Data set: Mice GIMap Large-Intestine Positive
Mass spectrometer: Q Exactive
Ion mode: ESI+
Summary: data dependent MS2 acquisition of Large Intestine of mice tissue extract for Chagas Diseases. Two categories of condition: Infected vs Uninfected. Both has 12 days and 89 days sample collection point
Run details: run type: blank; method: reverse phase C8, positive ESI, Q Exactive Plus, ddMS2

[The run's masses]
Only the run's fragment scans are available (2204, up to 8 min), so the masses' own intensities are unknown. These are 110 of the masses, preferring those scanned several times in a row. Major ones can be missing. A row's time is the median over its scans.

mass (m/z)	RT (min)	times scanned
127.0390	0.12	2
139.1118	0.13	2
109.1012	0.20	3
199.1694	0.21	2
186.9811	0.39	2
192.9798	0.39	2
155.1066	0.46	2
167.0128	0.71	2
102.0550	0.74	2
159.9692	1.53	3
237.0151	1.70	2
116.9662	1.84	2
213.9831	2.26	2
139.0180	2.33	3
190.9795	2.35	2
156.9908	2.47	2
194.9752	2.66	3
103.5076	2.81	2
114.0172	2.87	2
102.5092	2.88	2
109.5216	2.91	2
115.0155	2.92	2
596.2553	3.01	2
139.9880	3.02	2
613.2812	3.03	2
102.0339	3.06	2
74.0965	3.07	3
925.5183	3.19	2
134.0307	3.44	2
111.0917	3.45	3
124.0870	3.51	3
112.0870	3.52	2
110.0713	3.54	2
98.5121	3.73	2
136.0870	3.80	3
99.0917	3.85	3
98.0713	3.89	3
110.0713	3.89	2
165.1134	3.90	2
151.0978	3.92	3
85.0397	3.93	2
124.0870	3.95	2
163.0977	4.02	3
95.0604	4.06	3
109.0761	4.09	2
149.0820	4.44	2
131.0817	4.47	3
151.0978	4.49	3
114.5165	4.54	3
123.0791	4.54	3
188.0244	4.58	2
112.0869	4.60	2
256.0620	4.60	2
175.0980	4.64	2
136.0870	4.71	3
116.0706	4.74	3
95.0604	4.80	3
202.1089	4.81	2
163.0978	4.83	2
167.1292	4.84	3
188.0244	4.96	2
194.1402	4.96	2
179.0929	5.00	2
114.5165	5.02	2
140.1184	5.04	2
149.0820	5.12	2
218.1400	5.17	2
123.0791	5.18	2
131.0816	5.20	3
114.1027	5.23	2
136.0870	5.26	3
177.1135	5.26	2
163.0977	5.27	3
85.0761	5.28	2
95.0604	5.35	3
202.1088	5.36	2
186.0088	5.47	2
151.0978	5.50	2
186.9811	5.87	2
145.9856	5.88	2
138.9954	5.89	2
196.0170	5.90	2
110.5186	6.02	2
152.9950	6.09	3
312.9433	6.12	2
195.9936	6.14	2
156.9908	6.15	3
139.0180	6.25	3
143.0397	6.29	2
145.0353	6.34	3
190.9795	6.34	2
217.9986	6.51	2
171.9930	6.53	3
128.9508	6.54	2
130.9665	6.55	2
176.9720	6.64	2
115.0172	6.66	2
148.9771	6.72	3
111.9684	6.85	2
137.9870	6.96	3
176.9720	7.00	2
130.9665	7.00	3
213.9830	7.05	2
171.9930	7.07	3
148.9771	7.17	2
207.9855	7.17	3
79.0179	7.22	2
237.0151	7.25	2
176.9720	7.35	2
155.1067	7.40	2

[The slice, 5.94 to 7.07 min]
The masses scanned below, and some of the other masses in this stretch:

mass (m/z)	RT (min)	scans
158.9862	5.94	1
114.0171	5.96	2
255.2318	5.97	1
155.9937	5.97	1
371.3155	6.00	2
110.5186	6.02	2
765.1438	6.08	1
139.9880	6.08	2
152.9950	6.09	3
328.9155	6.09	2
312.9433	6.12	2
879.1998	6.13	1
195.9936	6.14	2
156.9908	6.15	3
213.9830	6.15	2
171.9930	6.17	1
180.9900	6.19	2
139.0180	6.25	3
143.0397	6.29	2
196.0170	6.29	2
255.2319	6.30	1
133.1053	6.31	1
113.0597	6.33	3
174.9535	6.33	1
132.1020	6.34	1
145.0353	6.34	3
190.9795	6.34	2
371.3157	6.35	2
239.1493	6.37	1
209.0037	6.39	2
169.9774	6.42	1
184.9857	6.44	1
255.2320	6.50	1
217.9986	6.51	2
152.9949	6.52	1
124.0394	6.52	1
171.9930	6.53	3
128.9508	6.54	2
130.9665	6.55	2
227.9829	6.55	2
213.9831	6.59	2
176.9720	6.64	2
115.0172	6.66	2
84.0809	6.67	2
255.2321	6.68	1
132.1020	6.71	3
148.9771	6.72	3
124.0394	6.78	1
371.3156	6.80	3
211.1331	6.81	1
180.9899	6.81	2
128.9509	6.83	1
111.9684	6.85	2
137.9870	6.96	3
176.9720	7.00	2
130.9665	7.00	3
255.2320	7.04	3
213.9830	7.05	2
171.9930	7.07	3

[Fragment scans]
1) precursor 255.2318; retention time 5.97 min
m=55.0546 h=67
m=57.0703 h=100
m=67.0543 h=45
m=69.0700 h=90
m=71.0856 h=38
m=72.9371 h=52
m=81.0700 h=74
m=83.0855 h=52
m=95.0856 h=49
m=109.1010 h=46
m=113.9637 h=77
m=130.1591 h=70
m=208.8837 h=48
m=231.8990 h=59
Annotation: Fragment formulas: 95.0856 C7H11+, 83.0855 C6H11+, 81.0700 C6H9+, 69.0700 C5H9+, 57.0703 C4H9+, 55.0546 C4H7+. The ion is C16H31O2+. (p = 1.00) Class: Fatty Acyls.

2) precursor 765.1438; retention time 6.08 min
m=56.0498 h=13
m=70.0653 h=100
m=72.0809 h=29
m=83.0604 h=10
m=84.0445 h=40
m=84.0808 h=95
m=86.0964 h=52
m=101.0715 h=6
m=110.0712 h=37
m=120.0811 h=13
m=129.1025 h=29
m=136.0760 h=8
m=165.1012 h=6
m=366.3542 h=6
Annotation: By mass alone: 110.0712 C5H8N3+, 86.0964 C5H12N+, 84.0808 C5H10N+, 84.0445 C4H6NO+, 70.0653 C4H8N+. Commonly read as 110.0712 (histidine immonium), 86.0964 (leucine or isoleucine immonium), 84.0808 (lysine or pipecolate immonium), though other structures fit.

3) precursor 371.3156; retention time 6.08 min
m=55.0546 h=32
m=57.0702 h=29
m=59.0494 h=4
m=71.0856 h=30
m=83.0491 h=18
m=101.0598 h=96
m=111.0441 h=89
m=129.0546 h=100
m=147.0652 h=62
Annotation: Fragments: 147.0652 C6H11O4+, 129.0546 C6H9O3+, 111.0441 C6H7O2+, 101.0598 C5H9O2+, 71.0856 C5H11+, 55.0546 C4H7+. [M+H]+, C22H42O4, CCCCC(CC)COC(=O)CCCCC(=O)OCC(CC)CCCC, Di(2-ethylhexyl) adipate [level 2]. Belongs to Lipids and lipid-like molecules > Fatty Acyls.

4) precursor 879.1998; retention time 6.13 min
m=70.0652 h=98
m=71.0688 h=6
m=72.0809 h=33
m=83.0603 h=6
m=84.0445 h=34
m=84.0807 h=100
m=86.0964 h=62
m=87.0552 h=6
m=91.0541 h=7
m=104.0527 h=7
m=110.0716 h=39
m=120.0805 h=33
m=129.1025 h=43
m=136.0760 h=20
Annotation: By mass alone: 129.1025 C6H13N2O+, 110.0716 C5H8N3+, 86.0964 C5H12N+, 84.0807 C5H10N+, 70.0652 C4H8N+. Commonly read as 110.0716 (histidine immonium), 86.0964 (leucine or isoleucine immonium), 84.0807 (lysine or pipecolate immonium), though other structures fit.

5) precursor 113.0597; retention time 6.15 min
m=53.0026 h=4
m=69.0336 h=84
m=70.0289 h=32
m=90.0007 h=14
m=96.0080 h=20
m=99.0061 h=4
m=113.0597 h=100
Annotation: Peaks explained: 69.0336 C4H5O+, 53.0026 C3HO+. The ion is C6H9O2+. (p = 0.99). Class: Carboxylic acids and derivatives.
Ranked candidates for C6H10O3 [M+H-H2O]+: (Hydroxyethyl)methacrylate, C=C(C)C(=O)OCCO (0.37); other (0.63)

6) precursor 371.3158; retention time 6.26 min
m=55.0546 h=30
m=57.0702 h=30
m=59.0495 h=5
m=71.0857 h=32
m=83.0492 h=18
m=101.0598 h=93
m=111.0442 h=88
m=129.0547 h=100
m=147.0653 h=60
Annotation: Assigned product ions: 129.0547 C6H9O3+, 111.0442 C6H7O2+, 101.0598 C5H9O2+. [M+H]+, C22H42O4, CCCCC(CC)COC(=O)CCCCC(=O)OCC(CC)CCCC, Di(2-ethylhexyl) adipate [level 2]. Compound class: Fatty Acyls.

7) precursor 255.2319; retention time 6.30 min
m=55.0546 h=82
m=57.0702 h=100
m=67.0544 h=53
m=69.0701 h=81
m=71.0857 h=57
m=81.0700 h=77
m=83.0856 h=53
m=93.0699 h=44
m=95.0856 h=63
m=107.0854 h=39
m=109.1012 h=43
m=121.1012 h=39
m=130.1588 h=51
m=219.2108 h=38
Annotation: Assigned product ions: 57.0702 C4H9+, 55.0546 C4H7+. The ion is C16H31O2+. (p = 1.00) Class: Fatty Acyls.

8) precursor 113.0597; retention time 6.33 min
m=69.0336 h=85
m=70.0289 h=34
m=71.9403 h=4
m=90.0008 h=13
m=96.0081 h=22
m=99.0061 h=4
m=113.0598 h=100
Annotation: The ion is C6H9O2+. (p = 0.99). Class: Carboxylic acids and derivatives.
Ranked candidates for C6H10O3 [M+H-H2O]+: (Hydroxyethyl)methacrylate, C=C(C)C(=O)OCCO (0.37); other (0.63)

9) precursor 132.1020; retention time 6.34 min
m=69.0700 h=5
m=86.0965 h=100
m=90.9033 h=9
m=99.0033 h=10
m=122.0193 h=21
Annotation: Fragment formulas: 86.0965 C5H12N+, 69.0700 C5H9+. Ion C6H14NO2+, likely [M+H]+ of C6H13NO2; structure open. (p = 0.99). Class: Carboxylic acids and derivatives.
Ranked candidates for C6H13NO2 [M+H]+: Leucine, CC(C)CC(N)C(=O)O (0.22); Isoleucine, CCC(C)C(N)C(=O)O (0.13); Norleucine, CCCCC(N)C(=O)O (0.03); other (0.62)

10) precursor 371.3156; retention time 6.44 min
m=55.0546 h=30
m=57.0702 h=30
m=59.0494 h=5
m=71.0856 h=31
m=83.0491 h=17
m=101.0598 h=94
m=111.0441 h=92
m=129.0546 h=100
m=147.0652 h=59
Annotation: Assigned ions: 147.0652 C6H11O4+, 129.0546 C6H9O3+, 111.0441 C6H7O2+, 101.0598 C5H9O2+, 71.0856 C5H11+, 57.0702 C4H9+. Neutral formula C22H42O4 ([M+H]+); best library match Di(2-ethylhexyl) adipate, SMILES CCCCC(CC)COC(=O)CCCCC(=O)OCC(CC)CCCC. Compound class: Lipids and lipid-like molecules > Fatty Acyls.

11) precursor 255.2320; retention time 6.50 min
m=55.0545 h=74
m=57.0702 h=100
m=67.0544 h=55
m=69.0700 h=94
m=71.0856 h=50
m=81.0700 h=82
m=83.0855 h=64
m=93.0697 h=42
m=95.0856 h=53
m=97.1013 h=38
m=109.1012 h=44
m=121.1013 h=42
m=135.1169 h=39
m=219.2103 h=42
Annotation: The ion is C16H31O2+. (p = 1.00) Class: Fatty Acyls.

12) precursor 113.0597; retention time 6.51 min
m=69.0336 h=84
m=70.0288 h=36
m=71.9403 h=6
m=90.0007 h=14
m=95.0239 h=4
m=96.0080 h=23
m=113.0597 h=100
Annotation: The ion is C6H9O2+. (p = 0.99). Class: Carboxylic acids and derivatives.
Ranked candidates for C6H10O3 [M+H-H2O]+: (Hydroxyethyl)methacrylate, C=C(C)C(=O)OCCO (0.37); other (0.63)

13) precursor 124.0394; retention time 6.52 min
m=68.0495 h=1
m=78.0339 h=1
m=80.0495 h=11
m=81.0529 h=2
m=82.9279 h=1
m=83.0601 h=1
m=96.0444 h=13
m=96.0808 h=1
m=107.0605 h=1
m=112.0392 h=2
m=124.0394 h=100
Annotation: Fragments: 96.0444 C5H6NO+, 80.0495 C5H6N+, 78.0339 C5H4N+, 68.0495 C4H6N+. The ion is C6H6NO2+. (p = 1.00) Class: Pyridines and derivatives.

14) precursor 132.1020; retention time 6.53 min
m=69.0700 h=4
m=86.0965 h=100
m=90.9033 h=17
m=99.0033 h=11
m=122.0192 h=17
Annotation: Ion C6H14NO2+, likely [M+H]+ of C6H13NO2; structure open. (p = 0.99). Class: Carboxylic acids and derivatives.
Ranked candidates for C6H13NO2 [M+H]+: Leucine, CC(C)CC(N)C(=O)O (0.22); Isoleucine, CCC(C)C(N)C(=O)O (0.13); Norleucine, CCCCC(N)C(=O)O (0.03); other (0.62)

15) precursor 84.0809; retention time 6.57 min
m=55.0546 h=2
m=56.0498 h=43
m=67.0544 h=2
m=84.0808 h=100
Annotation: Assigned ions: 67.0544 C5H7+, 56.0498 C3H6N+, 55.0546 C4H7+. The ion is C5H10N+. (p = 1.00).
Ranked candidates: Prolinol, OCC1CCCN1 as [M+H-H2O]+ (0.19); piperidin-3-ol, OC1CCCNC1 as [M+H-H2O]+ (0.10); Tetrahydropyridine, C1=CNCCC1 as [M+H]+ (0.05); other (0.66)

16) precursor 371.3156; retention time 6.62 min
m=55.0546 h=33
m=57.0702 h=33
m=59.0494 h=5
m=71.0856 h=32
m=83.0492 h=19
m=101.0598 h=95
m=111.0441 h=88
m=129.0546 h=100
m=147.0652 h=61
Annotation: Fragment formulas: 129.0546 C6H9O3+, 111.0441 C6H7O2+, 101.0598 C5H9O2+. [M+H]+, C22H42O4, CCCCC(CC)COC(=O)CCCCC(=O)OCC(CC)CCCC, Di(2-ethylhexyl) adipate [level 2]. Belongs to Lipids and lipid-like molecules > Fatty Acyls.

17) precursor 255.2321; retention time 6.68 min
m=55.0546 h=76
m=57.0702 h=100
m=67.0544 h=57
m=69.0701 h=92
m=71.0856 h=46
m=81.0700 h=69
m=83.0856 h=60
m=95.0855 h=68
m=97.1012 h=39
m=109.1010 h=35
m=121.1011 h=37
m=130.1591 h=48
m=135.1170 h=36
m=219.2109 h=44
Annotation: The ion is C16H31O2+. (p = 1.00) Class: Fatty Acyls.

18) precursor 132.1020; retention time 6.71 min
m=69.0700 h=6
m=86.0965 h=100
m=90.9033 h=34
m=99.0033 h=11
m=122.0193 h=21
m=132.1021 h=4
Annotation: Peaks explained: 86.0965 C5H12N+, 69.0700 C5H9+. Ion C6H14NO2+, likely [M+H]+ of C6H13NO2; structure open. (p = 0.98). Class: Carboxylic acids and derivatives.
Ranked candidates for C6H13NO2 [M+H]+: Leucine, CC(C)CC(N)C(=O)O (0.21); Isoleucine, CCC(C)C(N)C(=O)O (0.13); Norleucine, CCCCC(N)C(=O)O (0.03); other (0.63)

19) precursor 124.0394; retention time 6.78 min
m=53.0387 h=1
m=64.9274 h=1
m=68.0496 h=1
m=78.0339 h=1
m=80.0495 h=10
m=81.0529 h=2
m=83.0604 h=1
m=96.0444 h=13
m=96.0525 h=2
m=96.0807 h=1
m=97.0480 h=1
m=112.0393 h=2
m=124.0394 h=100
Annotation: The precursor loses CO (carbon monoxide) to 96.0444, CO2 (carbon dioxide) to 80.0495, CH2O2 (formic acid (or H2O + CO)) to 78.0339. [M+H]+, C6H5NO2, O=C(O)c1cccnc1, nicotinic acid [level 2] Could also be Isonicotinic acid (O=C(O)c1ccncc1). (Organoheterocyclic compounds / Pyridines and derivatives)

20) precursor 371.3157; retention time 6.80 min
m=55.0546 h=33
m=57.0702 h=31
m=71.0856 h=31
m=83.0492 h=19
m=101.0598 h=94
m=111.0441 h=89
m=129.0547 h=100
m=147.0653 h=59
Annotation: Fragments: 147.0653 C6H11O4+, 129.0547 C6H9O3+, 111.0441 C6H7O2+, 101.0598 C5H9O2+, 71.0856 C5H11+, 55.0546 C4H7+. [M+H]+ of Di(2-ethylhexyl) adipate (C22H42O4); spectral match. CCCCC(CC)COC(=O)CCCCC(=O)OCC(CC)CCCC. Class: Lipids and lipid-like molecules > Fatty Acyls.

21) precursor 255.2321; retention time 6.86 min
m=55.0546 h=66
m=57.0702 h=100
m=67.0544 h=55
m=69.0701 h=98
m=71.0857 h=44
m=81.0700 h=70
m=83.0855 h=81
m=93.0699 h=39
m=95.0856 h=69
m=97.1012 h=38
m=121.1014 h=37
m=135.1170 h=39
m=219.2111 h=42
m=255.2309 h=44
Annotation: Peaks explained: 95.0856 C7H11+, 83.0855 C6H11+, 81.0700 C6H9+, 69.0701 C5H9+, 57.0702 C4H9+, 55.0546 C4H7+. The ion is C16H31O2+. (p = 1.00) Class: Fatty Acyls.

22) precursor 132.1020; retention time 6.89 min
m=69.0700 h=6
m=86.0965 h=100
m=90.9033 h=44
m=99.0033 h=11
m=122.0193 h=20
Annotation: Assigned product ions: 86.0965 C5H12N+, 69.0700 C5H9+. Ion C6H14NO2+, likely [M+H]+ of C6H13NO2; structure open. (p = 0.98). Class: Carboxylic acids and derivatives.
Ranked candidates for C6H13NO2 [M+H]+: Leucine, CC(C)CC(N)C(=O)O (0.21); Isoleucine, CCC(C)C(N)C(=O)O (0.13); Norleucine, CCCCC(N)C(=O)O (0.03); other (0.63)

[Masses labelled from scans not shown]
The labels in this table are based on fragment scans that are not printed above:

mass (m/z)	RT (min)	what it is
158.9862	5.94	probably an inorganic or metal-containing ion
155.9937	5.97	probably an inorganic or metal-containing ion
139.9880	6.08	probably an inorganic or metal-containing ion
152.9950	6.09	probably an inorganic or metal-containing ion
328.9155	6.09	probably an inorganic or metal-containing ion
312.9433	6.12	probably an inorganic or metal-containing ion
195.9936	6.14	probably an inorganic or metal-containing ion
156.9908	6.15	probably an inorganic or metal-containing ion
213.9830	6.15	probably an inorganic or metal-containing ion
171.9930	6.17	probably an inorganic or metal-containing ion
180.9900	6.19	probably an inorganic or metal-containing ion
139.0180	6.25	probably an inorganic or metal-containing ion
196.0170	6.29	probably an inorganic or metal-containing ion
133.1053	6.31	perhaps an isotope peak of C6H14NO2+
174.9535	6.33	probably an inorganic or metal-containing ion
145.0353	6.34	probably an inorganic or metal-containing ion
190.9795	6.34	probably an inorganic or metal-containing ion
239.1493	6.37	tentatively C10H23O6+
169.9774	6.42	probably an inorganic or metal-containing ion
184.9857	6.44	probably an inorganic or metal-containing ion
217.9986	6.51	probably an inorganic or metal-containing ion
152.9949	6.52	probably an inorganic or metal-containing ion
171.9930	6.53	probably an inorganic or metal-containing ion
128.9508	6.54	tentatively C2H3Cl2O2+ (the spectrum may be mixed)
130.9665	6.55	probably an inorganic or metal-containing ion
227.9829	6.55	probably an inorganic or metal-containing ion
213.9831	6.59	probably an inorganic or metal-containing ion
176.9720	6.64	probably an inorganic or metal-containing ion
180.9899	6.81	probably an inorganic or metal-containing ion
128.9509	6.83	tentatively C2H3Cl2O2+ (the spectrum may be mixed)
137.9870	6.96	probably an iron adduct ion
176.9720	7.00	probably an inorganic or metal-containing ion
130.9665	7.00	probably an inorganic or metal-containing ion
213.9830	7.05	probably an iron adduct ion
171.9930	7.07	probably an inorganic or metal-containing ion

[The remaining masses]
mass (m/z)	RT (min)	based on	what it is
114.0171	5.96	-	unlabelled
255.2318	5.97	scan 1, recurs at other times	C16H31O2+ (perhaps background, or a peak's tail)
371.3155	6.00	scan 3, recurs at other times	putatively Di(2-ethylhexyl) adipate, C22H42O4 [M+H]+, usually a lab contaminant (perhaps background, or a peak's tail)
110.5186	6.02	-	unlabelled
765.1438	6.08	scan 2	unlabelled
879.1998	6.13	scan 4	unlabelled
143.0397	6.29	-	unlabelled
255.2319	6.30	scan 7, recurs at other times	C16H31O2+ (perhaps background, or a peak's tail)
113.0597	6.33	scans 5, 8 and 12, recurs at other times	C6H9O2+ (perhaps background, or a peak's tail)
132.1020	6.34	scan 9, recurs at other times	probably C6H13NO2 [M+H]+ (perhaps background, or a peak's tail)
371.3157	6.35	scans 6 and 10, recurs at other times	putatively Di(2-ethylhexyl) adipate, C22H42O4 [M+H]+, usually a lab contaminant (perhaps background, or a peak's tail)
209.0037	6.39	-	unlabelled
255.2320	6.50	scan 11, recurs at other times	C16H31O2+ (perhaps background, or a peak's tail)
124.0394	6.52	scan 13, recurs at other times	C6H6NO2+ (perhaps background, or a peak's tail)
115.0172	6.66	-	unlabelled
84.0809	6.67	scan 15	C5H10N+
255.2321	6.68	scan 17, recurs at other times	C16H31O2+ (perhaps background, or a peak's tail)
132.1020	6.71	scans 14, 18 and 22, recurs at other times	probably C6H13NO2 [M+H]+ (perhaps background, or a peak's tail)
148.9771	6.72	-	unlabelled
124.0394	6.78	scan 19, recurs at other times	putatively nicotinic acid or an isomer, C6H5NO2 [M+H]+ (perhaps background, or a peak's tail)
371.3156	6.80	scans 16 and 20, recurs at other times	putatively Di(2-ethylhexyl) adipate, C22H42O4 [M+H]+, usually a lab contaminant (perhaps background, or a peak's tail)
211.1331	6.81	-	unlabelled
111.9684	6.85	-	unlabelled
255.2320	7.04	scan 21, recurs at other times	C16H31O2+ (perhaps background, or a peak's tail)